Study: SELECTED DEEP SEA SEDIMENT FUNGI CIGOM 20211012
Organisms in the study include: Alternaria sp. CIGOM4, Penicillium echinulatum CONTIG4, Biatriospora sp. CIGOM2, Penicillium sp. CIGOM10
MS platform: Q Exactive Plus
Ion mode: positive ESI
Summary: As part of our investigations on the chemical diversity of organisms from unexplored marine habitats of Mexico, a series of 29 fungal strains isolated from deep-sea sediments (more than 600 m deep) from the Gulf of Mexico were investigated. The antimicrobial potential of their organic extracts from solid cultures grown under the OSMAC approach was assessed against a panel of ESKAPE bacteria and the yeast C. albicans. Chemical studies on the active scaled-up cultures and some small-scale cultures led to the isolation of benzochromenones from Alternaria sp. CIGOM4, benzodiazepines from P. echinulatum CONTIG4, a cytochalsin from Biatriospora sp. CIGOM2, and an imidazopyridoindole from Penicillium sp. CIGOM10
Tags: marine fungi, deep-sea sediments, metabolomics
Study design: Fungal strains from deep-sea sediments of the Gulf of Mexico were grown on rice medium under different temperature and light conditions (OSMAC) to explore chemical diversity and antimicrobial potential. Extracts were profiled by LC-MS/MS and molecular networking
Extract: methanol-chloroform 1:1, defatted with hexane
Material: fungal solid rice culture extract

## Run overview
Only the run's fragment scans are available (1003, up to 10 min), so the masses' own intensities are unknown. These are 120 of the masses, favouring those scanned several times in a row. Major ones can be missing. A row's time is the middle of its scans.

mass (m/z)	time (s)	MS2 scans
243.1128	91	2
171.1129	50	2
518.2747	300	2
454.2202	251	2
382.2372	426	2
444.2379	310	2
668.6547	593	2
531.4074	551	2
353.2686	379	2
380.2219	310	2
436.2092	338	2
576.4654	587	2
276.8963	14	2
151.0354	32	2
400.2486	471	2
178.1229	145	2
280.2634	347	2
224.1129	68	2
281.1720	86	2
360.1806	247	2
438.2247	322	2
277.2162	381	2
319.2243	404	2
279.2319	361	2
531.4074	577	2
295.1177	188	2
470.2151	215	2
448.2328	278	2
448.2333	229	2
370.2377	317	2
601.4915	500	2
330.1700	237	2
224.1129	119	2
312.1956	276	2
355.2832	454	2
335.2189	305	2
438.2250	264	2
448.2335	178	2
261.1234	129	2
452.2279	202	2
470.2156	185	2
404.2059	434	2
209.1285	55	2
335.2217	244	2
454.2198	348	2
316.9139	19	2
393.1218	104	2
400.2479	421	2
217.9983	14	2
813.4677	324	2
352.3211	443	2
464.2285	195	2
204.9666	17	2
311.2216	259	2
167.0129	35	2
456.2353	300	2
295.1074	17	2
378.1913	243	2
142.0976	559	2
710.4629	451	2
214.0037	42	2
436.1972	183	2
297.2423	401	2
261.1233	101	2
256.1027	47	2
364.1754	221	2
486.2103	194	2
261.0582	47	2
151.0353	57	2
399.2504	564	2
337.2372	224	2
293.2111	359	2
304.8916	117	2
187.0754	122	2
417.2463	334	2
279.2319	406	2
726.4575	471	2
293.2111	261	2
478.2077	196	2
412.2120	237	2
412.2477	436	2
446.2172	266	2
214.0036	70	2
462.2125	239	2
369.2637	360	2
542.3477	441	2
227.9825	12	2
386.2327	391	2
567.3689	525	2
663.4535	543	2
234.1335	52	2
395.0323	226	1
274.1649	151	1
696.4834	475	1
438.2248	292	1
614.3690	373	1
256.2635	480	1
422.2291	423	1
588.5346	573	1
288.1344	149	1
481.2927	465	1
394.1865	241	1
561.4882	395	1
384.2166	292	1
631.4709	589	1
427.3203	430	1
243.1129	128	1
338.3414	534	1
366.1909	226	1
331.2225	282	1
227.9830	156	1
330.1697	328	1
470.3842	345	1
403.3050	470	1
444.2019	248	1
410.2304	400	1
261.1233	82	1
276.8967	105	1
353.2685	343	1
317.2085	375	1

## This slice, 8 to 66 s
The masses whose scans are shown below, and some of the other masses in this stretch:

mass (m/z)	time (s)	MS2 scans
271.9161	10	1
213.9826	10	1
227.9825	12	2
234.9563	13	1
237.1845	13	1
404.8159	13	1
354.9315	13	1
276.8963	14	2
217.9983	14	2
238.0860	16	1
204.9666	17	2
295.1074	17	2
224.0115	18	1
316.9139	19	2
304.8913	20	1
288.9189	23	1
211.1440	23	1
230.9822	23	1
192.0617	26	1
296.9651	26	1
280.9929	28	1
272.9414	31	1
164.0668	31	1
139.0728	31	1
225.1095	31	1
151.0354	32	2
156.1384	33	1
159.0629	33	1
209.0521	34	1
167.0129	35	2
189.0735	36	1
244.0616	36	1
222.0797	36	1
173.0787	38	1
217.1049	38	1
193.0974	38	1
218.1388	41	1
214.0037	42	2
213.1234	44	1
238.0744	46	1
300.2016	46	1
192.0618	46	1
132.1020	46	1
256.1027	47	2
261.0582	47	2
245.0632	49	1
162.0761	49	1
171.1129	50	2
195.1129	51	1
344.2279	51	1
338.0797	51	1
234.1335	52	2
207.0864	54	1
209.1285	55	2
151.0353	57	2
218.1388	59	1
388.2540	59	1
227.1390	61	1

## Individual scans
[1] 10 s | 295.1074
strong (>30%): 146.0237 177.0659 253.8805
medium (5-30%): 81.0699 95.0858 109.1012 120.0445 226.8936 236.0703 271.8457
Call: [M+H]+ of C17H14N2O3; best candidate, uncertain: cyclopenin, CN1C(=O)c2ccccc2N=C(O)C12OC2c1ccccc1. Confidence 0.58. Likely class: Benzodiazepines.
Annotated peaks:
- 81.0699: C6H9+
- 120.0445: C7H6NO+
- 177.0659: C9H9N2O2+
- 236.0703: C15H10NO2+ loss of C2H5NO
Ranked candidates for C17H14N2O3 [M+H]+:
- cyclopenin, CN1C(=O)c2ccccc2N=C(O)C12OC2c1ccccc1 58%
- other 42%

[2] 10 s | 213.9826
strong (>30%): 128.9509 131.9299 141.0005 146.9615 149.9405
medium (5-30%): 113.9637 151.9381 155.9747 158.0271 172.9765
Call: Reads as inorganic or metal-containing ion. Confidence 0.65.

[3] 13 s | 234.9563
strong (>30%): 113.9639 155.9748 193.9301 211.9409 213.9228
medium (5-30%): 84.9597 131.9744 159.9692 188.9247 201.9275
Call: Reads as inorganic or metal-containing ion. Confidence 0.80.

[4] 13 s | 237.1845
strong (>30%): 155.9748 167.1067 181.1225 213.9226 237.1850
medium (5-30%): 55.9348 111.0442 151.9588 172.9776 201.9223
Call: Tentative composition C15H25O2+. Much of the strong signal is not assigned to this ion.

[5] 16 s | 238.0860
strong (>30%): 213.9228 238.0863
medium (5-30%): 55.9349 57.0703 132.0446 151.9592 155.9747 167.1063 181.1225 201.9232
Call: Small ions: 57.0703 C4H9+.

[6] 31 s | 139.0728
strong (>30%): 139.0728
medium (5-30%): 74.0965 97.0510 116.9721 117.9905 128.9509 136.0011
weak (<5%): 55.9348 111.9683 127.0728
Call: Tentative composition C4H7N6+. This spectrum alone may not be enough to confirm it.

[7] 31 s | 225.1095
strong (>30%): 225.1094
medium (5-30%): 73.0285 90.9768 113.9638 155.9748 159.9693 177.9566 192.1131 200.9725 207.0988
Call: Tentative composition C10H18NaO4+. This spectrum alone may not be enough to confirm it.

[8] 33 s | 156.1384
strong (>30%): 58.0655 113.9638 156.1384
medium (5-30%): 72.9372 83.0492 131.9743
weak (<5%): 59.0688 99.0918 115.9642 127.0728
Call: Ion C9H18NO+, likely [M+H]+ of C9H17NO; structure open. Confidence 0.95.
Annotated peaks:
- 58.0655: C3H8N+ loss of C6H10O
- 83.0492: C5H7O+ loss of C4H11N
- 156.1384: C9H18NO+ (precursor)
Ranked candidates for C9H17NO [M+H]+:
- Triacetonamine, CC1(C)CC(=O)CC(C)(C)N1 47%
- other 53%

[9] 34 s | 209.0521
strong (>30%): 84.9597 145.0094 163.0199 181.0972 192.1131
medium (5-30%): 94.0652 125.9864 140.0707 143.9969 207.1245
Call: Small ions: 140.0707 C7H10NO2+.

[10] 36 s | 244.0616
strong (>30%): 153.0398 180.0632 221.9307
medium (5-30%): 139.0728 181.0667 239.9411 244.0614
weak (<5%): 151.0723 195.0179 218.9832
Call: Ion C8H15NNaO4S+, likely [M+Na]+ of C8H15NO4S; structure open. Confidence 0.92. Likely class: Carboxylic acids and derivatives. This ion alone may not settle the call.
Annotated peaks:
- 139.0728: C6H12NaO2+
- 180.0632: C7H11NNaO3+ loss of CH4OS
- 244.0614: C8H15NNaO4S+ (precursor)

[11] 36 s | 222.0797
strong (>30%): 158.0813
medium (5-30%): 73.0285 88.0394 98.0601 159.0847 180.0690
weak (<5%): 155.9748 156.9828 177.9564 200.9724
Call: Appears at about the same time as scan 10, and the two masses fit one molecule, C8H15NO4S, as [M+Na]+ there and [M+H]+ here. So this ion is probably C8H16NO4S+.
Annotated peaks:
- 73.0285: C3H5O2+
- 88.0394: C3H6NO2+
- 98.0601: C5H8NO+
- 158.0813: C7H12NO3+ loss of CH4OS
- 180.0690: C6H14NO3S+ loss of C2H2O

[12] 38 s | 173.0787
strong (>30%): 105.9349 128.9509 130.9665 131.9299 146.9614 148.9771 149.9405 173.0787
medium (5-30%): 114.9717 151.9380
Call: No annotation.

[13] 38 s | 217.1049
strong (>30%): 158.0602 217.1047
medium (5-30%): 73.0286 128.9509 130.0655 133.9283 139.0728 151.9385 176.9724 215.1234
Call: No confident match or formula.

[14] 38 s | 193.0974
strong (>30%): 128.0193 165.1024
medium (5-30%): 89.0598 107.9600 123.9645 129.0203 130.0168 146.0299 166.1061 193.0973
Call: Tentative composition C10H13N2O2+. Confidence 0.63.
Annotated peaks:
- 165.1024: C9H13N2O+ loss of CO
- 193.0973: C10H13N2O2+ (precursor)

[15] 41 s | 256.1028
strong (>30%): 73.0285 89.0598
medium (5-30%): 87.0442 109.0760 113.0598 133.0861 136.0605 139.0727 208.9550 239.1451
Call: Composition C8H18NO8+; not identified further. Confidence 0.94.
Annotated peaks:
- 73.0285: C3H5O2+
- 87.0442: C4H7O2+
- 89.0598: C4H9O2+
- 113.0598: C6H9O2+
- 133.0861: C6H13O3+

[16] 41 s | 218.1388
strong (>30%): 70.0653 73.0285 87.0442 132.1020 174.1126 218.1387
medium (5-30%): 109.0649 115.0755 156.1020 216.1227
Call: Composition C10H20NO4+; not identified further. Confidence 1.00.
Annotated peaks:
- 70.0653: C4H8N+
- 73.0285: C3H5O2+
- 87.0442: C4H7O2+
- 109.0649: C7H9O+
- 115.0755: C6H11O2+
- 132.1020: C6H14NO2+ loss of C4H6O2
- 156.1020: C8H14NO2+ loss of C2H6O2
- 174.1126: C8H16NO3+ loss of C2H4O
- 218.1387: C10H20NO4+ (precursor)

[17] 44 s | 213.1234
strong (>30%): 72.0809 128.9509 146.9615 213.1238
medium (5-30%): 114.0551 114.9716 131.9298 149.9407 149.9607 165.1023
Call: Ion C10H17N2O3+, likely [M+H]+ of C10H16N2O3; structure open.

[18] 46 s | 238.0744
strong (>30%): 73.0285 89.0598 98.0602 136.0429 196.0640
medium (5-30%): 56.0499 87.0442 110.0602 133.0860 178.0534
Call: Ion C8H16NO5S+, likely [M+H]+ of C8H15NO5S; structure open. Confidence 0.96. Likely class: Carboxylic acids and derivatives.
Annotated peaks:
- 56.0499: C3H6N+
- 73.0285: C3H5O2+
- 87.0442: C4H7O2+
- 89.0598: C4H9O2+
- 98.0602: C5H8NO+
- 110.0602: C6H8NO+
- 133.0860: C6H13O3+
- 136.0429: C4H10NO2S+
- 178.0534: C6H12NO3S+ loss of C2H4O2
- 196.0640: C6H14NO4S+ loss of C2H2O
Ranked candidates for C8H15NO5S [M+H]+:
- methyl (2S)-2-acetamido-4-methylsulfonylbutanoate, COC(=O)C(CCS(C)(=O)=O)NC(C)=O (in silico) 13%
- other 87%

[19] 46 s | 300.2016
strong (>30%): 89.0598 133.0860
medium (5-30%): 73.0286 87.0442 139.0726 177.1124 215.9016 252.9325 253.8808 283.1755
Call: [M+NH4]+ of C12H26O7; best candidate, uncertain: Hexaethylene glycol, OCCOCCOCCOCCOCCOCCO. This scan alone may not settle the call. Confidence 0.52.
Annotated peaks:
- 73.0286: C3H5O2+
- 87.0442: C4H7O2+
- 89.0598: C4H9O2+
- 133.0860: C6H13O3+
- 283.1755: C12H27O7+ loss of NH3
Ranked candidates for C12H26O7 [M+NH4]+:
- Hexaethylene glycol, OCCOCCOCCOCCOCCOCCO 52%
- other 48%

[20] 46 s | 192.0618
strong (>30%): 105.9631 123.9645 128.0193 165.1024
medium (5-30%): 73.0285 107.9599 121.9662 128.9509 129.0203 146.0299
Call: Small ions: 73.0285 C3H5O2+.

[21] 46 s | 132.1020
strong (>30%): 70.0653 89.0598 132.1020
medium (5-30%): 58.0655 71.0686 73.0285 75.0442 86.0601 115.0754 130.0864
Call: Ion C6H14NO2+, likely [M+H]+ of C6H13NO2; structure open. Confidence 0.94.
Annotated peaks:
- 58.0655: C3H8N+ loss of C3H6O2
- 70.0653: C4H8N+ loss of C2H6O2
- 73.0285: C3H5O2+ loss of C3H9N
- 75.0442: C3H7O2+ loss of C3H7N
- 86.0601: C4H8NO+ loss of C2H6O
- 89.0598: C4H9O2+ loss of C2H5N
- 115.0754: C6H11O2+ loss of NH3
- 132.1020: C6H14NO2+ (precursor)

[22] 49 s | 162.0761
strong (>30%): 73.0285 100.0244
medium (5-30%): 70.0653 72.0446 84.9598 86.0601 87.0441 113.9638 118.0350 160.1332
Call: Composition C6H12NO4+; not identified further. Confidence 0.99.
Annotated peaks:
- 70.0653: C4H8N+ loss of C2H4O4
- 72.0446: C3H6NO+ loss of C3H6O3
- 73.0285: C3H5O2+ loss of C3H7NO2
- 86.0601: C4H8NO+ loss of C2H4O3
- 87.0441: C4H7O2+ loss of C2H5NO2

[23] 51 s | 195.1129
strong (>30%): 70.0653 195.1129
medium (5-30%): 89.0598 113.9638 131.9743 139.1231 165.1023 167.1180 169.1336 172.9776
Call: Ion C10H15N2O2+, likely [M+H]+ of C10H14N2O2; structure open. Confidence 0.75. Likely class: Carboxylic acids and derivatives.
Annotated peaks:
- 70.0653: C4H8N+
- 139.1231: C8H15N2+ loss of C2O2
- 165.1023: C9H13N2O+ loss of CH2O
- 167.1180: C9H15N2O+ loss of CO
- 195.1129: C10H15N2O2+ (precursor)
Ranked candidates for C10H14N2O2 [M+H]+:
- O=C1C2CCCN2C(=O)C2CCCN12 21%
- 2-methyl-1-[(2S)-pyrrolidine-2-carbonyl]-2H-pyrrol-5-one, CC1C=CC(=O)N1C(=O)C1CCCN1 3%
- other 76%

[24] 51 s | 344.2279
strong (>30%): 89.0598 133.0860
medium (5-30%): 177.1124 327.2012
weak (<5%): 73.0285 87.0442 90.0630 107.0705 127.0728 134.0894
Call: heptaethylene glycol, OCCOCCOCCOCCOCCOCCOCCO; C14H30O8, [M+NH4]+. No standard was run. Confidence 0.96. Likely class: Organooxygen compounds.
Annotated peaks:
- 87.0442: C4H7O2+
- 89.0598: C4H9O2+ from *CCOCCO
- 133.0860: C6H13O3+ from *CCOCCOCCO
- 177.1124: C8H17O4+ from *CCOCCOCCOCCO
- 327.2012: C14H31O8+ loss of NH3
Ranked candidates for C14H30O8 [M+NH4]+:
- heptaethylene glycol, OCCOCCOCCOCCOCCOCCOCCO 96%
- other 4%

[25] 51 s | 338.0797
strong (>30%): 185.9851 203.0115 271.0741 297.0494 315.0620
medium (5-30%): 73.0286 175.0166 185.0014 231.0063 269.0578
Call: Small ions: 73.0286 C3H5O2+.

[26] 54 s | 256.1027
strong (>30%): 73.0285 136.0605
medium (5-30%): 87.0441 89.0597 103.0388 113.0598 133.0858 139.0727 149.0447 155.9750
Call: Composition C8H18NO8+; not identified further. Confidence 0.94.
Annotated peaks:
- 73.0285: C3H5O2+
- 87.0441: C4H7O2+
- 89.0597: C4H9O2+
- 103.0388: C4H7O3+
- 113.0598: C6H9O2+
- 133.0858: C6H13O3+
- 149.0447: C5H9O5+

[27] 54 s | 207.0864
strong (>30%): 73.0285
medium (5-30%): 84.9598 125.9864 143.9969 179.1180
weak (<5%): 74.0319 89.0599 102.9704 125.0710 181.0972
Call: Composition C8H15O6+; not identified further. This ion alone may not settle the call. Confidence 0.93.
Annotated peaks:
- 73.0285: C3H5O2+

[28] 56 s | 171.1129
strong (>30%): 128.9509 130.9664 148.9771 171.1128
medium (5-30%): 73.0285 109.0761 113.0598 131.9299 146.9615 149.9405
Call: Tentative composition C8H15N2O2+. Much of the strong signal is not assigned to this ion.

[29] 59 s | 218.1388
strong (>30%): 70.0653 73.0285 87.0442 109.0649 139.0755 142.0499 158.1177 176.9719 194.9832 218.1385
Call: Composition C10H20NO4+; not identified further. Confidence 0.98.
Annotated peaks:
- 70.0653: C4H8N+
- 73.0285: C3H5O2+
- 87.0442: C4H7O2+
- 109.0649: C7H9O+
- 139.0755: C8H11O2+
- 158.1177: C8H16NO2+ loss of C2H4O2
- 218.1385: C10H20NO4+ (precursor)

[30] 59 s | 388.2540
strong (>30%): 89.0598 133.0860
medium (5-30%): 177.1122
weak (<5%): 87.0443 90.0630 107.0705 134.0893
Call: Octaethylene glycol, OCCOCCOCCOCCOCCOCCOCCOCCO; C16H34O9, [M+NH4]+. No standard was run. Confidence 0.91. Likely class: Organooxygen compounds.
Annotated peaks:
- 87.0443: C4H7O2+
- 89.0598: C4H9O2+ from *CCOCCO
- 133.0860: C6H13O3+ from *CCOCCOCCO
- 177.1122: C8H17O4+ from *CCOCCOCCOCCO
Ranked candidates for C16H34O9 [M+NH4]+:
- Octaethylene glycol, OCCOCCOCCOCCOCCOCCOCCOCCO 91%
- other 9%

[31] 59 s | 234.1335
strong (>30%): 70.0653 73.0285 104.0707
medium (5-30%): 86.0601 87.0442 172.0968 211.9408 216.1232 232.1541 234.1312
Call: Ion C10H20NO5+, likely [M+H]+ of C10H19NO5; structure open. Confidence 0.79.
Annotated peaks:
- 70.0653: C4H8N+
- 73.0285: C3H5O2+
- 86.0601: C4H8NO+
- 87.0442: C4H7O2+
- 104.0707: C4H10NO2+
- 172.0968: C8H14NO3+ loss of C2H6O2
- 216.1232: C10H18NO4+ loss of H2O
- 234.1312: C10H20NO5+ (precursor)

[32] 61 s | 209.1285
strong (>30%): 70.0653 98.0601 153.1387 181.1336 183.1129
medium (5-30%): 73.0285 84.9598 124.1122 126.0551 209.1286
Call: Composition C11H17N2O2+; not identified further. This ion alone may not settle the call. Confidence 0.98.
Annotated peaks:
- 70.0653: C4H8N+
- 73.0285: C3H5O2+
- 98.0601: C5H8NO+
- 124.1122: C8H14N+ loss of C3H3NO2
- 126.0551: C6H8NO2+ loss of C5H9N
- 153.1387: C9H17N2+ loss of C2O2
- 181.1336: C10H17N2O+ loss of CO
- 183.1129: C9H15N2O2+ loss of C2H2
- 209.1286: C11H17N2O2+ (precursor)

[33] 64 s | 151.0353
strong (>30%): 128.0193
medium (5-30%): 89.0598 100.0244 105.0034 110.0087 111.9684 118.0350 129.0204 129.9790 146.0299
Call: Likely magnesium adduct ion: MgC5H7N2O2+. Confidence 0.79.

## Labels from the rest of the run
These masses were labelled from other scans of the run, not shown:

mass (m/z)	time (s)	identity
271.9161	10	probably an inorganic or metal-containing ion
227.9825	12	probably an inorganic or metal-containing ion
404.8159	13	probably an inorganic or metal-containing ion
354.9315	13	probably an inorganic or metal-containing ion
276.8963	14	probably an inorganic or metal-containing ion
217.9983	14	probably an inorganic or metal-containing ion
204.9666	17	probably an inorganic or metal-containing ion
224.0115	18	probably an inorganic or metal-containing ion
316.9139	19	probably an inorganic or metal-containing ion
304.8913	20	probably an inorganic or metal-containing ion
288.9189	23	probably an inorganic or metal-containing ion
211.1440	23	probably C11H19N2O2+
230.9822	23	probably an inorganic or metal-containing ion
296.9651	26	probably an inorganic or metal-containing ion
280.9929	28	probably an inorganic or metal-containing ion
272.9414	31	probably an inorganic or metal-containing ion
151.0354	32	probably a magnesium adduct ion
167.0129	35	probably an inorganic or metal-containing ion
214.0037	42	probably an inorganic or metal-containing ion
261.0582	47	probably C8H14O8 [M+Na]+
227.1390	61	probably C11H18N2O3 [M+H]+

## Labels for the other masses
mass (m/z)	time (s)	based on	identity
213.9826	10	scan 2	probably an inorganic or metal-containing ion
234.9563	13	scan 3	probably an inorganic or metal-containing ion
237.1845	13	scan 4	tentatively C15H25O2+ (the spectrum may be mixed)
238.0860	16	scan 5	unlabelled
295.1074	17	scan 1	tentatively cyclopenin, C17H14N2O3 [M+H]+
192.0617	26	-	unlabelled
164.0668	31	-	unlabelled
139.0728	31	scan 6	tentatively C4H7N6+
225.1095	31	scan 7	tentatively C10H18NaO4+
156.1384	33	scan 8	probably C9H17NO [M+H]+
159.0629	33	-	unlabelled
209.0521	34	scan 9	unlabelled
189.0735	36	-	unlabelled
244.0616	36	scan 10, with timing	probably [M+Na]+ of the molecule that gives 222.0797 (C8H15NO4S)
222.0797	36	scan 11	probably C8H15NO4S [M+H]+
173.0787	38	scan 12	unlabelled
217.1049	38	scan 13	unlabelled
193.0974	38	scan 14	tentatively C10H13N2O2+
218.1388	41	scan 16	C10H20NO4+
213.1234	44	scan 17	probably C10H16N2O3 [M+H]+
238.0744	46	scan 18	probably C8H15NO5S [M+H]+
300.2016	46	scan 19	tentatively Hexaethylene glycol, C12H26O7 [M+NH4]+, usually a lab contaminant
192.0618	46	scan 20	unlabelled
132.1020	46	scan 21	probably C6H13NO2 [M+H]+
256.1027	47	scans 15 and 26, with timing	probably [M+NH4]+ of the molecule that gives 261.0582 (C8H14O8)
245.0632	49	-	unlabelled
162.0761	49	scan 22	C6H12NO4+
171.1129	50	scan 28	tentatively C8H15N2O2+ (the spectrum may be mixed)
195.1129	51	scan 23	probably C10H14N2O2 [M+H]+
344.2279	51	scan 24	heptaethylene glycol, C14H30O8 [M+NH4]+, usually a lab contaminant
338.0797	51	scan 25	unlabelled
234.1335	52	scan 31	probably C10H19NO5 [M+H]+
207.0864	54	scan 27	probably C8H15O6+
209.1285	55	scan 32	probably C11H17N2O2+
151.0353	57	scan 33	probably a magnesium adduct ion
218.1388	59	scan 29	C10H20NO4+
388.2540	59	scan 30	Octaethylene glycol, C16H34O9 [M+NH4]+, usually a lab contaminant

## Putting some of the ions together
- At 36 s, 2 masses probably come from one molecule, C8H15NO4S: 222.0797 [M+H]+ and 244.0616 [M+Na]+.
- At 47 s, 2 masses probably come from one molecule, C8H14O8: 261.0582 [M+Na]+ and 256.1027 [M+NH4]+.